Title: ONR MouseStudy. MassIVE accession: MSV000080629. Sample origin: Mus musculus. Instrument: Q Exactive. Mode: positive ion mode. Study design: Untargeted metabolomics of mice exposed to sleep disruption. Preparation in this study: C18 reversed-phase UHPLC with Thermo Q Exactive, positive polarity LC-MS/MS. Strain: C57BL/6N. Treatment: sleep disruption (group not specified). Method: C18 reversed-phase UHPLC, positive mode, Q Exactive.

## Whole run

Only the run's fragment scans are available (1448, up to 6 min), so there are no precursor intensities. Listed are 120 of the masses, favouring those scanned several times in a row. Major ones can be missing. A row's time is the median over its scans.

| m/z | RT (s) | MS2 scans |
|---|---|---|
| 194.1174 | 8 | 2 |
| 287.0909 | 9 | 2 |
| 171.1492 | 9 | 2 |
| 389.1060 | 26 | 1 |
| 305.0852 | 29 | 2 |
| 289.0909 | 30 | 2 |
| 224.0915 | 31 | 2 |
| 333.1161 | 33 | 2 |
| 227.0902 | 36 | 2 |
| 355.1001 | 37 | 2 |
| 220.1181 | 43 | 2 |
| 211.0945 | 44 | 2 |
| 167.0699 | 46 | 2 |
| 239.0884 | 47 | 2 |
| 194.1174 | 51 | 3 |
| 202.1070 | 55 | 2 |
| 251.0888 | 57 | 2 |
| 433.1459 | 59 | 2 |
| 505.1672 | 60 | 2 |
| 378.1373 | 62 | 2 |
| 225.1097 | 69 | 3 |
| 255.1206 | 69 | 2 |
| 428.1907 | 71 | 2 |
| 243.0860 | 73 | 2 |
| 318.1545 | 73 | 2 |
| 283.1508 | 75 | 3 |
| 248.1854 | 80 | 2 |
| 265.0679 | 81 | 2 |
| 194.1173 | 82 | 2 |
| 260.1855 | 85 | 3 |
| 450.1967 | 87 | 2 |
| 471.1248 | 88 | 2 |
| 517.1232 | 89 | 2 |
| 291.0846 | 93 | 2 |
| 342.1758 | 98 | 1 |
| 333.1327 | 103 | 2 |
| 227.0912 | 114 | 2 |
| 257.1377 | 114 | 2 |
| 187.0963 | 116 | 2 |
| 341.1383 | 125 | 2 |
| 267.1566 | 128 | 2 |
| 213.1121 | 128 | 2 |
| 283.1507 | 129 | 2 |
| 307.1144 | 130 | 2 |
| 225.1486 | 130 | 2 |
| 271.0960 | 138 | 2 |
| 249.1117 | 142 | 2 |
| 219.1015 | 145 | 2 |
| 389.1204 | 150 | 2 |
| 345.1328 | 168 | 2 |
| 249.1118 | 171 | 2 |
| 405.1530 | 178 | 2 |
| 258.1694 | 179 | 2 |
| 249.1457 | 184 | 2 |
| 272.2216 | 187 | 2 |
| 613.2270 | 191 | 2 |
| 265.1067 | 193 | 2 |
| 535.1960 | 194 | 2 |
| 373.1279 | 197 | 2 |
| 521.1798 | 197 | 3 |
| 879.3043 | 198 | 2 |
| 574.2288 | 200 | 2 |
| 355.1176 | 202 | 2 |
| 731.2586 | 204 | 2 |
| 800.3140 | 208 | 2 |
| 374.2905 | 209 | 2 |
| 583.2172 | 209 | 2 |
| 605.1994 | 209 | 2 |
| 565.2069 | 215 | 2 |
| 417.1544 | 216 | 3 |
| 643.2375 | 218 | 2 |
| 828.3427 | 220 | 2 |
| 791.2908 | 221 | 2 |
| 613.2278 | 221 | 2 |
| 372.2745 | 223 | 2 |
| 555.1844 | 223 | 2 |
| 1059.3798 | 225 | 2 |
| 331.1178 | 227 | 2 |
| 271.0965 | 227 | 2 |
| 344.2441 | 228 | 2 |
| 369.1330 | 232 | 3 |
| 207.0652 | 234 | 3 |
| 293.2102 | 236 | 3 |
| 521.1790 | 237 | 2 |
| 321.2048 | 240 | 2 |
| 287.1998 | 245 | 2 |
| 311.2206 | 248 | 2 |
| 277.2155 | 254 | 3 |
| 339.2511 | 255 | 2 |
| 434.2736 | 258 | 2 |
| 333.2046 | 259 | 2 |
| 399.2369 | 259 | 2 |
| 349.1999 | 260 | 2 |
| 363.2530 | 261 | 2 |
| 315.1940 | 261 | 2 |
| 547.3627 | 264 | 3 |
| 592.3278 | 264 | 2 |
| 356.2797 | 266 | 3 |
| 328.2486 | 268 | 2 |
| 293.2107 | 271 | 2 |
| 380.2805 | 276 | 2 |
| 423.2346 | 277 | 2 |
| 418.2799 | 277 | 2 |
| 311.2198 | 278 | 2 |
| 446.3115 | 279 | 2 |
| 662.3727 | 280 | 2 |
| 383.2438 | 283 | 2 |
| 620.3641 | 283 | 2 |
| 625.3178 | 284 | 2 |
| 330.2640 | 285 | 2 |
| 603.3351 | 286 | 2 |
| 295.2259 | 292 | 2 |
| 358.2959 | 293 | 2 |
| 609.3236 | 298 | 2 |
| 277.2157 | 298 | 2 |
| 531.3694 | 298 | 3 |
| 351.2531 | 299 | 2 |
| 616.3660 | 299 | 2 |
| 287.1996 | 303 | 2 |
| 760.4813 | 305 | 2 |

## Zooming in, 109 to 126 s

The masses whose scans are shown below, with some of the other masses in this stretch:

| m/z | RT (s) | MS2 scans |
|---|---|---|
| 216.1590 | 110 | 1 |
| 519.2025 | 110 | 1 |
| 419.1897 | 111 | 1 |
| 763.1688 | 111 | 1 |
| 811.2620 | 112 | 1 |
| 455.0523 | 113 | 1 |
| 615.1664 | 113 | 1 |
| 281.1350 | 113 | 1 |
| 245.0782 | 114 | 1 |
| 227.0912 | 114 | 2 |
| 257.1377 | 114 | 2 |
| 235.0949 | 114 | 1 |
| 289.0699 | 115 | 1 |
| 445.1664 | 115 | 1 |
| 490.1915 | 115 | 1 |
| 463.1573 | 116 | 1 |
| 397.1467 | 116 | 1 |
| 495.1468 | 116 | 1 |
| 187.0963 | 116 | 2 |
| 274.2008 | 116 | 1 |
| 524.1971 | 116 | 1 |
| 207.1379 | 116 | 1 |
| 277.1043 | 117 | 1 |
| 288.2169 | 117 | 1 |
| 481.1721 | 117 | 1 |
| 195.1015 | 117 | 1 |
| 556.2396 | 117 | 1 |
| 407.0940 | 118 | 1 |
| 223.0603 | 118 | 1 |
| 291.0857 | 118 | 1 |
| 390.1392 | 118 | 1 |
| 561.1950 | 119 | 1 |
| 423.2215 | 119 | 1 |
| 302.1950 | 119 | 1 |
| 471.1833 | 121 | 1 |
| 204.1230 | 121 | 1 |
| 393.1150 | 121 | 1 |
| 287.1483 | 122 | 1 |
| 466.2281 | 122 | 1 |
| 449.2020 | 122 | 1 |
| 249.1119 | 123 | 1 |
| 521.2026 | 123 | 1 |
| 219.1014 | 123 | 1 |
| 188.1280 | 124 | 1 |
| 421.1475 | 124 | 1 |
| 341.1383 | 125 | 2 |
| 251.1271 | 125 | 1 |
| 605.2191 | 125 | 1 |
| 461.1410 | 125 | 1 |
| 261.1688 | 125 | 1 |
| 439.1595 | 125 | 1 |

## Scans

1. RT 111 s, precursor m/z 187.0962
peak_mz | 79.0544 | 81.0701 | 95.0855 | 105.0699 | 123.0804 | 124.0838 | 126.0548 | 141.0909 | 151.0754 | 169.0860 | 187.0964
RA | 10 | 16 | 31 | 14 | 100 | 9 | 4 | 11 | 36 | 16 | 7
C9H15O4+; most likely C9H14O4 as [M+H]+. No structure assigned. Confidence 0.83.
Fragment ions: 79.0544 C6H7+ (loss of C3H8O4); 81.0701 C6H9+ (loss of C3H6O4); 95.0855 C7H11+ (loss of C2H4O4); 105.0699 C8H9+; 123.0804 C8H11O+ (loss of CH2O2 + H2O); 141.0909 C8H13O2+ (loss of CH2O2); 151.0754 C9H11O2+ (loss of 2 H2O); 169.0860 C9H13O3+ (loss of H2O); 187.0964 precursor

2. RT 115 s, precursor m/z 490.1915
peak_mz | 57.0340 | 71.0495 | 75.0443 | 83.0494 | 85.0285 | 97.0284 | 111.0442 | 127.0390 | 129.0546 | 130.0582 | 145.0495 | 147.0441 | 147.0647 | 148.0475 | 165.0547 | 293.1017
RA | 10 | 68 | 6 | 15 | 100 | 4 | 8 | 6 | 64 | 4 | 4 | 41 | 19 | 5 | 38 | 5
C21H32NO12+; most likely C21H28O12 as [M+NH4]+. No structure assigned. Confidence 0.99.
Fragment ions: 57.0340 C3H5O+; 71.0495 C4H7O+; 75.0443 C3H7O2+; 83.0494 C5H7O+; 85.0285 C4H5O2+; 97.0284 C5H5O2+; 111.0442 C6H7O2+; 127.0390 C6H7O3+; 129.0546 C6H9O3+; 145.0495 C6H9O4+; 147.0441 C9H7O2+; 147.0647 C6H11O4+; 165.0547 C9H9O3+; 293.1017 C15H17O6+ (loss of C6H15NO6)

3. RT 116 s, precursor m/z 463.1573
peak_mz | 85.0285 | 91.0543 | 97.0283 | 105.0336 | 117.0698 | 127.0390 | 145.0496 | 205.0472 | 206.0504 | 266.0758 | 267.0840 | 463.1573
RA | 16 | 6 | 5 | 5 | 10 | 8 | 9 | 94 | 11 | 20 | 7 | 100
[M+Na]+ of C21H28O10; best candidate, uncertain: COc1cc(C(O)C(CO)Oc2c(OC)cc(C(O)C(O)CO)cc2OC)ccc1O. Confidence 0.54.
Fragment ions: 85.0285 C4H5O2+; 91.0543 C7H7+; 97.0283 C5H5O2+; 105.0336 C7H5O+; 117.0698 C9H9+; 127.0390 C6H7O3+; 145.0496 C6H9O4+; 205.0472 C9H10NaO4+; 266.0758 C11H15NaO6+•; 267.0840 C11H16NaO6+ (loss of C10H12O4); 463.1573 precursor
Ranked candidates for C21H28O10 [M+Na]+: COc1cc(C(O)C(CO)Oc2c(OC)cc(C(O)C(O)CO)cc2OC)ccc1O: 0.54; other: 0.46

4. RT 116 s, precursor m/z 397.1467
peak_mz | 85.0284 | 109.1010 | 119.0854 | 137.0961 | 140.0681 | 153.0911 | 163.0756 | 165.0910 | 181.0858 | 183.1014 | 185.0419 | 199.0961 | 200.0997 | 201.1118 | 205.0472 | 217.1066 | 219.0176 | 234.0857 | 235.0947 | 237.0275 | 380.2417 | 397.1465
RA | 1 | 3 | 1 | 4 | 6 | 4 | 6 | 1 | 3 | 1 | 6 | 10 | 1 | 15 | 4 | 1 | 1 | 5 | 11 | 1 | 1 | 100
C17H26NaO9+; most likely C17H26O9 as [M+Na]+. No structure assigned. Confidence 0.99.
Fragment ions: 85.0284 C4H5O2+; 109.1010 C8H13+; 119.0854 C9H11+; 137.0961 C9H13O+; 153.0911 C9H13O2+; 163.0756 C10H11O2+; 165.0910 C10H13O2+; 181.0858 C10H13O3+; 183.1014 C10H15O3+; 185.0419 C6H10NaO5+; 199.0961 C10H15O4+ (loss of C7H11NaO5); 201.1118 C10H17O4+ (loss of C7H9NaO5); 205.0472 C9H10NaO4+ (loss of C8H16O5); 217.1066 C10H17O5+ (loss of C7H9NaO4); 234.0857 C11H15NaO4+•; 235.0947 C11H16NaO4+ (loss of C6H10O5); 397.1465 precursor

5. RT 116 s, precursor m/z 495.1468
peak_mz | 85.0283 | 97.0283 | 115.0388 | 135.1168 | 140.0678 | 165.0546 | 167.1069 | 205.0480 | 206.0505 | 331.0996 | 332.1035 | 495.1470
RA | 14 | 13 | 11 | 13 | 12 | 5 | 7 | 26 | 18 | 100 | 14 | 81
Comes out with scan 2, and the two masses fit one molecule, C21H28O12, as [M+NH4]+ there and [M+Na]+ here. Going by this scan only: Low-mass fragments fit 135.1168 C10H15+, 115.0388 C5H7O3+, 85.0283 C4H5O2+.

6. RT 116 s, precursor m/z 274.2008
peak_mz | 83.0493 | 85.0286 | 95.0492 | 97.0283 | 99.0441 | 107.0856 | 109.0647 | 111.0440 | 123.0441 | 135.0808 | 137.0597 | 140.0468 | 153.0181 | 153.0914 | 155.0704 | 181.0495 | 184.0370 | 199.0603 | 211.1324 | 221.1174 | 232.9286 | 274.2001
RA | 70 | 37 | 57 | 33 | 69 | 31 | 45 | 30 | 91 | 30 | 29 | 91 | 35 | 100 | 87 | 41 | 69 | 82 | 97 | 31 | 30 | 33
Ion formula probably C14H28NO4+. This scan alone may not settle the call. Confidence 0.65.
Fragment ions: 83.0493 C5H7O+ (loss of C9H21NO3); 85.0286 C4H5O2+ (loss of C10H23NO2); 95.0492 C6H7O+; 97.0283 C5H5O2+; 99.0441 C5H7O2+ (loss of C9H21NO2); 107.0856 C8H11+; 109.0647 C7H9O+; 111.0440 C6H7O2+; 123.0441 C7H7O2+; 135.0808 C9H11O+; 140.0468 C7H8O3+•; 211.1324 C12H19O3+; 274.2001 precursor

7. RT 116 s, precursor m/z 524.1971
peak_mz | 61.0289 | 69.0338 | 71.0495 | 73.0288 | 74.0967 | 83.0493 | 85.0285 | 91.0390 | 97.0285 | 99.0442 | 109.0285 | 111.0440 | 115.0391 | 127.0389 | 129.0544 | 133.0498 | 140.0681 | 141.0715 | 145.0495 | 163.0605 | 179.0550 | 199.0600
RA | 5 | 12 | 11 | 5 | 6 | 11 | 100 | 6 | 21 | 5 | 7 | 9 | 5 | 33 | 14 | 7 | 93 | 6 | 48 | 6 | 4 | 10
C21H34NO14+; most likely C21H30O14 as [M+NH4]+. No structure assigned. Confidence 0.95.
Fragment ions: 61.0289 C2H5O2+; 69.0338 C4H5O+; 71.0495 C4H7O+; 73.0288 C3H5O2+; 83.0493 C5H7O+; 85.0285 C4H5O2+; 91.0390 C3H7O3+; 97.0285 C5H5O2+; 99.0442 C5H7O2+; 109.0285 C6H5O2+; 111.0440 C6H7O2+; 115.0391 C5H7O3+; 127.0389 C6H7O3+; 129.0544 C6H9O3+; 133.0498 C5H9O4+; 145.0495 C6H9O4+; 163.0605 C6H11O5+; 179.0550 C6H11O6+; 199.0600 C9H11O5+

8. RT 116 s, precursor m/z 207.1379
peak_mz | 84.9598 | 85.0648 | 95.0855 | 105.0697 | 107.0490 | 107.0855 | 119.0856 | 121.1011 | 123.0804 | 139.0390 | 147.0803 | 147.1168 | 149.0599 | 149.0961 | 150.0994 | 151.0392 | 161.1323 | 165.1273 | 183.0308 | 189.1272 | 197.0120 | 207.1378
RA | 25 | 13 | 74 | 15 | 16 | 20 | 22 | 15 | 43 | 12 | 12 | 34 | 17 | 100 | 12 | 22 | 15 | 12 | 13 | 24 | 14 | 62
Ion formula C13H19O2+; adduct and structure open. Confidence 1.00.
Fragment ions: 85.0648 C5H9O+ (loss of C8H10O); 95.0855 C7H11+ (loss of C6H8O2); 105.0697 C8H9+ (loss of C5H10O2); 107.0490 C7H7O+ (loss of C6H12O); 107.0855 C8H11+ (loss of C5H8O2); 119.0856 C9H11+ (loss of C4H8O2); 121.1011 C9H13+ (loss of C4H6O2); 123.0804 C8H11O+ (loss of C5H8O); 147.0803 C10H11O+ (loss of C3H8O); 147.1168 C11H15+ (loss of C2H4O2); 149.0599 C9H9O2+ (loss of C4H10); 149.0961 C10H13O+ (loss of C3H6O); 161.1323 C12H17+ (loss of CH2O2); 165.1273 C11H17O+ (loss of C2H2O); 189.1272 C13H17O+ (loss of H2O); 207.1378 precursor
Ranked candidates for C13H18O2 [M+H]+: 4-Oxo-b-ionone, CC(=O)C=CC1=C(C)C(=O)CCC1(C)C: 0.08; 3,5,5-trimethyl-4-[(E)-3-oxobut-1-enyl]cyclohex-2-en-1-one, CC(=O)C=CC1C(C)=CC(=O)CC1(C)C: 0.05; other: 0.87

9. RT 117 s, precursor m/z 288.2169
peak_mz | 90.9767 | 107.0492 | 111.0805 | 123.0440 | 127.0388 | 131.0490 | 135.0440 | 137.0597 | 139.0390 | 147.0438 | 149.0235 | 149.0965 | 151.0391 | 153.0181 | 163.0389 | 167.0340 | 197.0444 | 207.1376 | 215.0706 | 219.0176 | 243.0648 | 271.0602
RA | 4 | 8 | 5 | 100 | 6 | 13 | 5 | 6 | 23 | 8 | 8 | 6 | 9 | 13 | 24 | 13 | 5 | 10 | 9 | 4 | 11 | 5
C15H30NO4+; most likely C15H26O4 as [M+NH4]+. No structure assigned. Confidence 0.86.
Fragment ions: 107.0492 C7H7O+; 111.0805 C7H11O+ (loss of C8H19NO3); 123.0440 C7H7O2+; 127.0388 C6H7O3+; 131.0490 C9H7O+; 135.0440 C8H7O2+; 139.0390 C7H7O3+; 149.0965 C10H13O+; 207.1376 C13H19O2+

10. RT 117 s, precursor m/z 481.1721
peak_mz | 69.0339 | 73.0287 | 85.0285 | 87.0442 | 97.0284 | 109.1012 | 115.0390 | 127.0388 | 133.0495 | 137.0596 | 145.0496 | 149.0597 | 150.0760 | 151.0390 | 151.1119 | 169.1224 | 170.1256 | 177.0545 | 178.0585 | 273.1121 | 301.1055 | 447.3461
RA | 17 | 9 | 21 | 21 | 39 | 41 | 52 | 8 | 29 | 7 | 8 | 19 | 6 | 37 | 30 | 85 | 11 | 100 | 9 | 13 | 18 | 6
Low-mass fragments fit 115.0390 C5H7O3+, 109.1012 C8H13+, 87.0442 C4H7O2+, 85.0285 C4H5O2+, 73.0287 C3H5O2+, 69.0339 C4H5O+. Candidate ion formulas, none certain: C23H29O11+ 0.24.

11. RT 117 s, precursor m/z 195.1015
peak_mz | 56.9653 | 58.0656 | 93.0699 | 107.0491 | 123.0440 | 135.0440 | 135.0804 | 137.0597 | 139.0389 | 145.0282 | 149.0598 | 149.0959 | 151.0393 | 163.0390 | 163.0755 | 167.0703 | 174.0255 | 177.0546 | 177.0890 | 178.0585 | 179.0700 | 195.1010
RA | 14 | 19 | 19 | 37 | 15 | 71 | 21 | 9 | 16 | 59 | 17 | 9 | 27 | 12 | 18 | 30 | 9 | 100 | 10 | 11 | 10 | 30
Ion formula C11H15O3+; adduct and structure open. Confidence 1.00.
Fragment ions: 93.0699 C7H9+ (loss of C4H6O3); 107.0491 C7H7O+ (loss of C4H8O2); 123.0440 C7H7O2+ (loss of C4H8O); 135.0440 C8H7O2+ (loss of C3H8O); 135.0804 C9H11O+ (loss of C2H4O2); 139.0389 C7H7O3+ (loss of C4H8); 149.0598 C9H9O2+ (loss of C2H6O); 149.0959 C10H13O+ (loss of CH2O2); 151.0393 C8H7O3+ (loss of C3H8); 163.0755 C10H11O2+ (loss of CH4O); 167.0703 C9H11O3+ (loss of C2H4); 179.0700 C10H11O3+ (loss of CH4); 195.1010 precursor

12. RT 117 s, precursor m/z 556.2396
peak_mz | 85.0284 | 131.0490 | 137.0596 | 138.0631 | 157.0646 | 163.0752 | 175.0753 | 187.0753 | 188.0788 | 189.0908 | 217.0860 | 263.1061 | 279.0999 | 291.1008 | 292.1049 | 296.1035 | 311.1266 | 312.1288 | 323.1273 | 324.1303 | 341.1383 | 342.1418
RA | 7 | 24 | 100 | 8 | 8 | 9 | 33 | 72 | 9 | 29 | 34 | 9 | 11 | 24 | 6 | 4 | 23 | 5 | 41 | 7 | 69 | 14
[M+NH4]+ of C26H34O12: COc1cc(C(O)C2COC(c3ccc(OC4OC(CO)C(O)C(O)C4O)c(OC)c3)C2CO)ccc1O, or an isomer much like it. Confidence 0.93.
Fragment ions: 85.0284 C4H5O2+; 131.0490 C9H7O+; 157.0646 C11H9O+; 163.0752 C10H11O2+; 175.0753 C11H11O2+; 187.0753 C12H11O2+; 189.0908 C12H13O2+; 217.0860 C13H13O3+; 263.1061 C18H15O2+; 279.0999 C18H15O3+; 291.1008 C19H15O3+
Ranked candidates for C26H34O12 [M+NH4]+: olivil 4-O-glucopyranoside, COc1cc(CC2(O)COC(c3ccc(OC4OC(CO)C(O)C(O)C4O)c(OC)c3)C2CO)ccc1O: 0.08; COc1cc(C(O)C2COC(c3ccc(OC4OC(CO)C(O)C(O)C4O)c(OC)c3)C2CO)ccc1O: 0.08; Olivil 4'-O-glucoside, COc1cc(C2OCC(O)(Cc3ccc(OC4OC(CO)C(O)C(O)C4O)c(OC)c3)C2CO)ccc1O: 0.06; COc1cc2c(cc1O)CC(O)(CO)C(CO)C2c1ccc(OC2OC(CO)C(O)C(O)C2O)c(OC)c1: 0.05; Tanegoside (Not validated), COc1cc(C2OCC(C(OC3OC(CO)C(O)C(O)C3O)c3ccc(O)c(OC)c3)C2CO)ccc1O: 0.04; other: 0.69

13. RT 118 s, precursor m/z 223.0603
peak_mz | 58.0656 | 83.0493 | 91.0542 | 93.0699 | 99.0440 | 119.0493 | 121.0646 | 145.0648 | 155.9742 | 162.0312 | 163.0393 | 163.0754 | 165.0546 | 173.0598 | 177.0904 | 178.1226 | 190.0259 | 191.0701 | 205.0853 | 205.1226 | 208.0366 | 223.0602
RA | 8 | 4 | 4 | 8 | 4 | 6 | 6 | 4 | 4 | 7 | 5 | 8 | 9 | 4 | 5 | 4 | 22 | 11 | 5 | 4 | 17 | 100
Likely Isofraxidin, COc1cc2ccc(=O)oc2c(OC)c1O or a close isomer (C11H10O5, [M+H]+). Confidence 0.81.
Fragment ions: 83.0493 C5H7O+ (loss of C6H4O4); 91.0542 C7H7+ (loss of C4H4O5); 93.0699 C7H9+ (loss of C4H2O5); 99.0440 C5H7O2+ (loss of C6H4O3); 119.0493 C8H7O+ (loss of C3H4O4); 121.0646 C8H9O+ (loss of C3H2O4); 145.0648 C10H9O+ (loss of CH2O4); 162.0312 C9H6O3+•; 163.0393 C9H7O3+ (loss of C2H4O2); 165.0546 C9H9O3+ (loss of C2H2O2); 190.0259 C10H6O4+•; 208.0366 C10H8O5+•; 223.0602 precursor
Ranked candidates for C11H10O5 [M+H]+: Isofraxidin, COc1cc2ccc(=O)oc2c(OC)c1O: 0.17; Fraxidin, COc1cc2ccc(=O)oc2c(O)c1OC: 0.09; other: 0.74

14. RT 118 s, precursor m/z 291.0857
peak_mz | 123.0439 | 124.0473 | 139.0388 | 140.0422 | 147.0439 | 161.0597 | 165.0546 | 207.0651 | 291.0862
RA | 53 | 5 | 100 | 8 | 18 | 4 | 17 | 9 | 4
[M+H]+ of epicatechin (C15H14O6); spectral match. Oc1cc(O)c2c(c1)OC(c1ccc(O)c(O)c1)C(O)C2 Ambiguous: 3`,4,4`,5,7-Pentahydroxyflavan (Oc1cc(O)c2c(c1)OC(c1ccc(O)c(O)c1)CC2O) fits too.
Fragment ions: 123.0439 C7H7O2+ (loss of C8H8O4); 139.0388 C7H7O3+ (loss of C8H8O3); 147.0439 C9H7O2+ (loss of C6H8O4); 161.0597 C10H9O2+ (loss of C5H6O4); 165.0546 C9H9O3+ (loss of C6H6O3); 207.0651 C11H11O4+ (loss of C4H4O2); 291.0862 precursor

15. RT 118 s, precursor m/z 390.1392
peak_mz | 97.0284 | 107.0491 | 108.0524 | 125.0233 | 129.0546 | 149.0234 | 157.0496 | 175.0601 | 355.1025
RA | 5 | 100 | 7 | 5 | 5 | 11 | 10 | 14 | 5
C16H24NO10+; most likely C16H20O10 as [M+NH4]+. No structure assigned. Confidence 0.93.
Fragment ions: 97.0284 C5H5O2+; 107.0491 C7H7O+; 125.0233 C6H5O3+; 129.0546 C6H9O3+; 149.0234 C8H5O3+; 157.0496 C7H9O4+; 175.0601 C7H11O5+; 355.1025 C16H19O9+ (loss of H2O + NH3)
Ranked candidates for C16H20O10 [M+NH4]+: O=C(O)CC(=O)OCC1OC(Oc2ccccc2CO)C(O)C(O)C1O (in silico): 0.14; other: 0.86

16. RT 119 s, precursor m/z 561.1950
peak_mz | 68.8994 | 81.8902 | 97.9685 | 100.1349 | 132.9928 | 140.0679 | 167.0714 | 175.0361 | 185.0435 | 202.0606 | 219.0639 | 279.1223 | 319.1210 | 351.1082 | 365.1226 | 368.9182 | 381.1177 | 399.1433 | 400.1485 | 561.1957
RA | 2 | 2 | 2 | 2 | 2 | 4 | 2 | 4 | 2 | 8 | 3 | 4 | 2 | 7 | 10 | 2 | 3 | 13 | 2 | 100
Elutes with scan 12, and together they fit one molecule, C26H34O12, as [M+NH4]+ there and [M+Na]+ here. The ion is then C26H34NaO12+.
Fragment ions: 175.0361 C8H8NaO3+; 185.0435 C8H9O5+; 202.0606 C10H11NaO3+•; 279.1223 C15H19O5+; 351.1082 C17H19O8+; 561.1957 precursor
Ranked candidates for C26H34O12 [M+Na]+: Citrusin A, COc1cc(C=CCO)ccc1OC(CO)C(O)c1ccc(OC2OC(CO)C(O)C(O)C2O)c(OC)c1: 0.45; COc1cc(C(O)C(COC2OC(CO)C(O)C(O)C2O)Oc2ccc(C=CCO)cc2OC)ccc1O: 0.04; COc1ccc(C=CCO)cc1OC(CO)C(O)c1ccc(OC2OC(CO)C(O)C(O)C2O)c(OC)c1: 0.03; other: 0.48

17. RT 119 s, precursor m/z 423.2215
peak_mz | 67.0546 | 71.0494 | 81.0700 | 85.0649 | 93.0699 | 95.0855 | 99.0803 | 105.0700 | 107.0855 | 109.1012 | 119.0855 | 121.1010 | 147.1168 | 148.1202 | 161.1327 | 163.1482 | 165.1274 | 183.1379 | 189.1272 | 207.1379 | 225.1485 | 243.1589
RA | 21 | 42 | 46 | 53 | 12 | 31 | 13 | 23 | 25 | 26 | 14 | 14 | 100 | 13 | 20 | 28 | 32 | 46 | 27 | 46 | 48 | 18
C19H35O10+; most likely C19H34O10 as [M+H]+. No structure assigned. Confidence 0.76.
Fragment ions: 67.0546 C5H7+; 71.0494 C4H7O+; 81.0700 C6H9+; 85.0649 C5H9O+; 93.0699 C7H9+; 95.0855 C7H11+; 99.0803 C6H11O+; 105.0700 C8H9+; 107.0855 C8H11+; 109.1012 C8H13+; 119.0855 C9H11+; 121.1010 C9H13+; 147.1168 C11H15+; 161.1327 C12H17+; 163.1482 C12H19+; 165.1274 C11H17O+; 183.1379 C11H19O2+; 189.1272 C13H17O+; 207.1379 C13H19O2+; 225.1485 C13H21O3+ (loss of C6H14O7); 243.1589 C13H23O4+ (loss of C6H12O6)

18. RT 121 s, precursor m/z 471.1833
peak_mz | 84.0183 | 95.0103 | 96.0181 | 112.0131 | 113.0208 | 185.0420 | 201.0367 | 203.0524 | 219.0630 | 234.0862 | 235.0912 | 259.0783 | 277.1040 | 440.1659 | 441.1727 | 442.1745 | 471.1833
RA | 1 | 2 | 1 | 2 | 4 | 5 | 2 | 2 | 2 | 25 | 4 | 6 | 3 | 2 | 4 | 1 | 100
C20H32NaO11+; most likely C20H32O11 as [M+Na]+. No structure assigned. Confidence 1.00.
Fragment ions: 95.0103 C3H4NaO2+; 113.0208 C3H6NaO3+; 185.0420 C6H10NaO5+; 201.0367 C6H10NaO6+; 203.0524 C6H12NaO6+; 219.0630 C10H12NaO4+; 234.0862 C11H15NaO4+•; 259.0783 C9H16NaO7+; 277.1040 C13H18NaO5+ (loss of C7H14O6); 441.1727 C19H30NaO10+ (loss of CH2O); 471.1833 precursor
Ranked candidates for C20H32O11 [M+Na]+: COc1cc(CCCO)cc(OC)c1OC(CO)COC1OC(CO)C(O)C(O)C1O (in silico): 0.19; COc1cc(OC(CO)COC2OC(CO)C(O)C(O)C2O)c(OC)cc1CCCO: 0.13; other: 0.68

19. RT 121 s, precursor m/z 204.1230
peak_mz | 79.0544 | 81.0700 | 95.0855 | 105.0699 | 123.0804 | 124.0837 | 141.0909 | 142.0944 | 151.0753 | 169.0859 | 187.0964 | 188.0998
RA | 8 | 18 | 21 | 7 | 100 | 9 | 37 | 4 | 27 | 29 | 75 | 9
Ion formula C9H18NO4+; adduct and structure open. Confidence 1.00.
Fragment ions: 79.0544 C6H7+; 81.0700 C6H9+ (loss of C3H9NO4); 95.0855 C7H11+ (loss of C2H7NO4); 105.0699 C8H9+; 123.0804 C8H11O+; 141.0909 C8H13O2+ (loss of CH5NO2); 151.0753 C9H11O2+ (loss of 2 H2O + NH3); 169.0859 C9H13O3+ (loss of H2O + NH3); 187.0964 C9H15O4+ (loss of NH3)

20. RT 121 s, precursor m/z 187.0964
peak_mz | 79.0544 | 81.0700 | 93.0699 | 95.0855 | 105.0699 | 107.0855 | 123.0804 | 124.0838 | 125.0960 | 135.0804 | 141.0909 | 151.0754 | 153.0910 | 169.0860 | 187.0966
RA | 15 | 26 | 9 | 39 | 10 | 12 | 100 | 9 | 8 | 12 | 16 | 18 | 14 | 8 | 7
Ion formula C9H15O4+; adduct and structure open. Confidence 1.00.
Fragment ions: 79.0544 C6H7+ (loss of C3H8O4); 81.0700 C6H9+ (loss of C3H6O4); 93.0699 C7H9+ (loss of C2H6O4); 95.0855 C7H11+ (loss of C2H4O4); 105.0699 C8H9+; 107.0855 C8H11+ (loss of CH4O4); 123.0804 C8H11O+ (loss of CH2O2 + H2O); 125.0960 C8H13O+ (loss of CH2O3); 141.0909 C8H13O2+ (loss of CH2O2); 151.0754 C9H11O2+ (loss of 2 H2O); 169.0860 C9H13O3+ (loss of H2O); 187.0966 precursor

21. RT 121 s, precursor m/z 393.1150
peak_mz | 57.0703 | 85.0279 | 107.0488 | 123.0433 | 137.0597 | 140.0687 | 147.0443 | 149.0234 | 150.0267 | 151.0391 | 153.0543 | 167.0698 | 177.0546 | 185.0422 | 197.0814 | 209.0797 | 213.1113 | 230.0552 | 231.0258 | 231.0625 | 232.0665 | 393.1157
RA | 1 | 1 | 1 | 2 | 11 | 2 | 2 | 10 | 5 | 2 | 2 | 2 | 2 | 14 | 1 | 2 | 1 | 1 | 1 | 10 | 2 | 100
C17H22NaO9+; most likely C17H22O9 as [M+Na]+. No structure assigned. Confidence 0.99.
Fragment ions: 57.0703 C4H9+; 85.0279 C4H5O2+; 107.0488 C7H7O+; 123.0433 C7H7O2+; 147.0443 C9H7O2+; 149.0234 C8H5O3+; 151.0391 C8H7O3+; 153.0543 C8H9O3+; 167.0698 C9H11O3+; 177.0546 C10H9O3+; 185.0422 C6H10NaO5+; 197.0814 C10H13O4+ (loss of C7H9NaO5); 213.1113 C11H17O4+ (loss of C6H5NaO5); 231.0258 C10H8NaO5+ (loss of C7H14O4); 231.0625 C11H12NaO4+ (loss of C6H10O5); 393.1157 precursor

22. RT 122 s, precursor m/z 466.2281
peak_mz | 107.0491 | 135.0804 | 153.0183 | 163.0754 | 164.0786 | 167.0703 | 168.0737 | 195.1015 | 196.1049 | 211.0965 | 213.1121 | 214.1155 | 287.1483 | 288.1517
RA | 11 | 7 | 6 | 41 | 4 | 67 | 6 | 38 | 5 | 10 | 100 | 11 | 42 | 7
Elutes with scan 18, and the two masses fit one molecule, C20H32O11, as [M+Na]+ there and [M+NH4]+ here. That would make the ion C20H36NO11+.
Fragment ions: 107.0491 C7H7O+; 135.0804 C9H11O+; 153.0183 C7H5O4+; 163.0754 C10H11O2+; 167.0703 C9H11O3+; 195.1015 C11H15O3+; 211.0965 C11H15O4+; 213.1121 C11H17O4+; 287.1483 C14H23O6+ (loss of C6H13NO5)
Ranked candidates for C20H32O11 [M+NH4]+: COc1cc(CCCO)cc(OC)c1OC(CO)COC1OC(CO)C(O)C(O)C1O (in silico): 0.14; COc1cc(OC(CO)COC2OC(CO)C(O)C(O)C2O)c(OC)cc1CCCO: 0.06; other: 0.80

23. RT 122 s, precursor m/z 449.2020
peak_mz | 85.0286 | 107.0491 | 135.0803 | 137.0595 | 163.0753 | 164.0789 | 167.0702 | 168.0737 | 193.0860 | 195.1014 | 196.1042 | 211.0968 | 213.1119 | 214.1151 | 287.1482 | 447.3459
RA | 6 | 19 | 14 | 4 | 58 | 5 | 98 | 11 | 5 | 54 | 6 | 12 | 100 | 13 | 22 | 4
Comes out with scan 18, and the two masses fit one molecule, C20H32O11, as [M+Na]+ there and [M+H]+ here. The ion is then C20H33O11+.
Fragment ions: 85.0286 C4H5O2+; 107.0491 C7H7O+; 135.0803 C9H11O+; 163.0753 C10H11O2+; 167.0702 C9H11O3+; 193.0860 C11H13O3+; 195.1014 C11H15O3+; 211.0968 C11H15O4+; 213.1119 C11H17O4+; 287.1482 C14H23O6+ (loss of C6H10O5)
Ranked candidates for C20H32O11 [M+H]+: COc1cc(CCCO)cc(OC)c1OC(CO)COC1OC(CO)C(O)C(O)C1O (in silico): 0.08; COc1cc(OC(CO)COC2OC(CO)C(O)C(O)C2O)c(OC)cc1CCCO: 0.04; other: 0.88

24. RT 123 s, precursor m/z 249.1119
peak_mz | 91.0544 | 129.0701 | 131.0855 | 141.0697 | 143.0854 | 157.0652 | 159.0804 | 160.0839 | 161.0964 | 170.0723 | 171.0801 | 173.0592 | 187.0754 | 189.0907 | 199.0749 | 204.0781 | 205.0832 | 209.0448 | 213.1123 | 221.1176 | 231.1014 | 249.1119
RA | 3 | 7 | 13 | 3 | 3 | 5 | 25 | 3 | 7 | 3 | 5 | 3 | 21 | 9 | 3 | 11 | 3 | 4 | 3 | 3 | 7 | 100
Ion formula C14H17O4+; adduct and structure open. Confidence 1.00.
Fragment ions: 91.0544 C7H7+ (loss of C7H10O4); 129.0701 C10H9+ (loss of C4H8O4); 131.0855 C10H11+ (loss of C4H6O4); 141.0697 C11H9+ (loss of C3H8O4); 143.0854 C11H11+ (loss of C3H6O4); 157.0652 C11H9O+ (loss of C3H8O3); 159.0804 C11H11O+ (loss of C3H6O3); 161.0964 C11H13O+ (loss of C3H4O3); 170.0723 C12H10O+•; 171.0801 C12H11O+ (loss of C2H6O3); 173.0592 C11H9O2+ (loss of C3H8O2); 187.0754 C12H11O2+ (loss of C2H6O2); 189.0907 C12H13O2+ (loss of C2H4O2); 199.0749 C13H11O2+; 204.0781 C12H12O3+•; 221.1176 C13H17O3+ (loss of CO); 231.1014 C14H15O3+ (loss of H2O); 249.1119 precursor

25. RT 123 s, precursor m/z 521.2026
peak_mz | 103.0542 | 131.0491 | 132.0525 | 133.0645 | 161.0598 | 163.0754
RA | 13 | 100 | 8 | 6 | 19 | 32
Ion formula C26H33O11+; adduct and structure open. Confidence 1.00.
Fragment ions: 103.0542 C8H7+; 131.0491 C9H7O+; 133.0645 C9H9O+; 161.0598 C10H9O2+; 163.0754 C10H11O2+

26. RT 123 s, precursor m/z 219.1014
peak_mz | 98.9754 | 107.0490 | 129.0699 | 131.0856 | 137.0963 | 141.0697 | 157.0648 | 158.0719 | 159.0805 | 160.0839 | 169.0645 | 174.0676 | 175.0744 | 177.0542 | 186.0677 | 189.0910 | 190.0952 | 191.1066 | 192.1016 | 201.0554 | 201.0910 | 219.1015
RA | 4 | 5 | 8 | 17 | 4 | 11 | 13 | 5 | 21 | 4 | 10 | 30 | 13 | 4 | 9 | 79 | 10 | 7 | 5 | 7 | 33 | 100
Ion formula C13H15O3+; adduct and structure open. Confidence 1.00.
Fragment ions: 107.0490 C7H7O+ (loss of C6H8O2); 129.0699 C10H9+ (loss of C3H6O3); 131.0856 C10H11+ (loss of C3H4O3); 137.0963 C9H13O+ (loss of C4H2O2); 141.0697 C11H9+ (loss of C2H6O3); 157.0648 C11H9O+ (loss of C2H6O2); 159.0805 C11H11O+ (loss of C2H4O2); 169.0645 C12H9O+; 174.0676 C11H10O2+•; 175.0744 C11H11O2+ (loss of C2H4O); 177.0542 C10H9O3+ (loss of C3H6); 186.0677 C12H10O2+•; 189.0910 C12H13O2+ (loss of CH2O); 191.1066 C12H15O2+ (loss of CO); 201.0910 C13H13O2+ (loss of H2O); 219.1015 precursor

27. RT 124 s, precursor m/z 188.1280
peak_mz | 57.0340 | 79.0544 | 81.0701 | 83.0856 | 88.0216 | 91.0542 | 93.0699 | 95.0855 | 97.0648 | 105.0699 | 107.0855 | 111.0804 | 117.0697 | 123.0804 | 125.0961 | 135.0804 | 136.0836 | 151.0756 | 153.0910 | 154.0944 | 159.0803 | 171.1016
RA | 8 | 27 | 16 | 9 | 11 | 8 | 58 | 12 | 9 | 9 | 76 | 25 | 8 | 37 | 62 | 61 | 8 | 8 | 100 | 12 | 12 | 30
C9H18NO3+; most likely C9H14O3 as [M+NH4]+. No structure assigned. Confidence 0.88.
Fragment ions: 57.0340 C3H5O+ (loss of C6H13NO2); 79.0544 C6H7+; 81.0701 C6H9+ (loss of C3H9NO3); 83.0856 C6H11+ (loss of C3H7NO3); 91.0542 C7H7+; 93.0699 C7H9+; 95.0855 C7H11+ (loss of C2H7NO3); 97.0648 C6H9O+ (loss of C3H9NO2); 105.0699 C8H9+; 107.0855 C8H11+; 111.0804 C7H11O+ (loss of C2H7NO2); 117.0697 C9H9+; 123.0804 C8H11O+; 125.0961 C8H13O+ (loss of CH5NO2); 135.0804 C9H11O+ (loss of 2 H2O + NH3); 153.0910 C9H13O2+ (loss of H2O + NH3); 171.1016 C9H15O3+ (loss of NH3)

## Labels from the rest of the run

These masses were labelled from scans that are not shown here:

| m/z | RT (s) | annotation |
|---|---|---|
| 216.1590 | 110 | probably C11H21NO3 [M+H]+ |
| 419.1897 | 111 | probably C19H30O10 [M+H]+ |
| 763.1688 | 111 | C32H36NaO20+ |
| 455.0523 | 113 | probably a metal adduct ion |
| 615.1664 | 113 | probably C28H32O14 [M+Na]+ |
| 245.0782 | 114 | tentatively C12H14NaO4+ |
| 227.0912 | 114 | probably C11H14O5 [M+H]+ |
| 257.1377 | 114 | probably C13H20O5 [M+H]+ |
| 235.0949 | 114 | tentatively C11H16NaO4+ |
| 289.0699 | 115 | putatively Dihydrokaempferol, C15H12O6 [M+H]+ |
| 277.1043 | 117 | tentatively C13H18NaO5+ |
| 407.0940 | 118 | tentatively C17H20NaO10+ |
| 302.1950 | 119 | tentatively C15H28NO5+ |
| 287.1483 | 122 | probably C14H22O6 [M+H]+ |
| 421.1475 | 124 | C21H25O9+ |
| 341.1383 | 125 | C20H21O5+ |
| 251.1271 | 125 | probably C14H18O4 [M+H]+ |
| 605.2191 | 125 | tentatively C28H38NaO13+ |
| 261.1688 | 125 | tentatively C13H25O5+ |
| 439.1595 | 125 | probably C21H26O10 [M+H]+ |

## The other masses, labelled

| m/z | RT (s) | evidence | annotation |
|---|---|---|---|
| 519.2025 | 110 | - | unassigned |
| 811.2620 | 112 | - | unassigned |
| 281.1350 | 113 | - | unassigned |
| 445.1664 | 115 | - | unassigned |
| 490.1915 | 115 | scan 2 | probably C21H28O12 [M+NH4]+ |
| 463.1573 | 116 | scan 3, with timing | tentatively COc1cc(C(O)C(CO)Oc2c(OC)cc(C(O)C(O)CO)cc2OC)ccc1O, C21H28O10 [M+Na]+, though it may just be [M+2Na-H]+ of the molecule that gives 419.1897 (C19H30O10) |
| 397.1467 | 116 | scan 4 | probably C17H26O9 [M+Na]+ |
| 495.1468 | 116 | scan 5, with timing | probably [M+Na]+ of the molecule that gives 490.1915 (C21H28O12) |
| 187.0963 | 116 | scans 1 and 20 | probably C9H14O4 [M+H]+ |
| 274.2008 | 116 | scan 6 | tentatively C14H28NO4+ |
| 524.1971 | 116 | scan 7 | probably C21H30O14 [M+NH4]+ |
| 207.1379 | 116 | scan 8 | C13H19O2+ |
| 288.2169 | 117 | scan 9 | probably C15H26O4 [M+NH4]+ |
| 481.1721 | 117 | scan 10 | unassigned |
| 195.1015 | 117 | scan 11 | C11H15O3+ |
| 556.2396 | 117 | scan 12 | COc1cc(C(O)C2COC(c3ccc(OC4OC(CO)C(O)C(O)C4O)c(OC)c3)C2CO)ccc1O or an isomer, C26H34O12 [M+NH4]+ |
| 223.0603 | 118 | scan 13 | likely Isofraxidin or an isomer, C11H10O5 [M+H]+ |
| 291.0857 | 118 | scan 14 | putatively epicatechin or an isomer, C15H14O6 [M+H]+ |
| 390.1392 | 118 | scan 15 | probably C16H20O10 [M+NH4]+ |
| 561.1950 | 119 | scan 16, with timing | probably [M+Na]+ of the molecule that gives 556.2396 (C26H34O12) |
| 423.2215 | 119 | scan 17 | probably C19H34O10 [M+H]+ |
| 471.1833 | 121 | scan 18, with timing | probably [M+Na]+ of the molecule that gives 449.2020 (C20H32O11) |
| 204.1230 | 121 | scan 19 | C9H18NO4+ |
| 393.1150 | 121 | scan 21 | probably C17H22O9 [M+Na]+ |
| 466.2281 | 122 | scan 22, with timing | probably [M+NH4]+ of the molecule that gives 449.2020 (C20H32O11) |
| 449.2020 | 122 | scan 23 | probably C20H32O11 [M+H]+ |
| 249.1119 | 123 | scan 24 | C14H17O4+ |
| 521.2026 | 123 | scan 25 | C26H33O11+ |
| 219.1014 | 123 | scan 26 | C13H15O3+ |
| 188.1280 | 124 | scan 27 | probably C9H14O3 [M+NH4]+ |
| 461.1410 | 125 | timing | probably [M+Na]+ of the molecule that gives 439.1595 (C21H26O10) |

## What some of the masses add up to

- At 115 s, 2 masses probably come from one molecule, C21H28O12: 490.1915 [M+NH4]+ and 495.1468 [M+Na]+.
- At 117 s, 2 masses probably come from one molecule, COc1cc(C(O)C2COC(c3ccc(OC4OC(CO)C(O)C(O)C4O)c(OC)c3)C2CO)ccc1O or an isomer (C26H34O12): 556.2396 [M+NH4]+ and 561.1950 [M+Na]+.
- At 122 s, 3 masses probably come from one molecule, C20H32O11: 449.2020 [M+H]+, 471.1833 [M+Na]+ and 466.2281 [M+NH4]+.
- At 125 s, 2 masses probably come from one molecule, C21H26O10: 439.1595 [M+H]+ and 461.1410 [M+Na]+.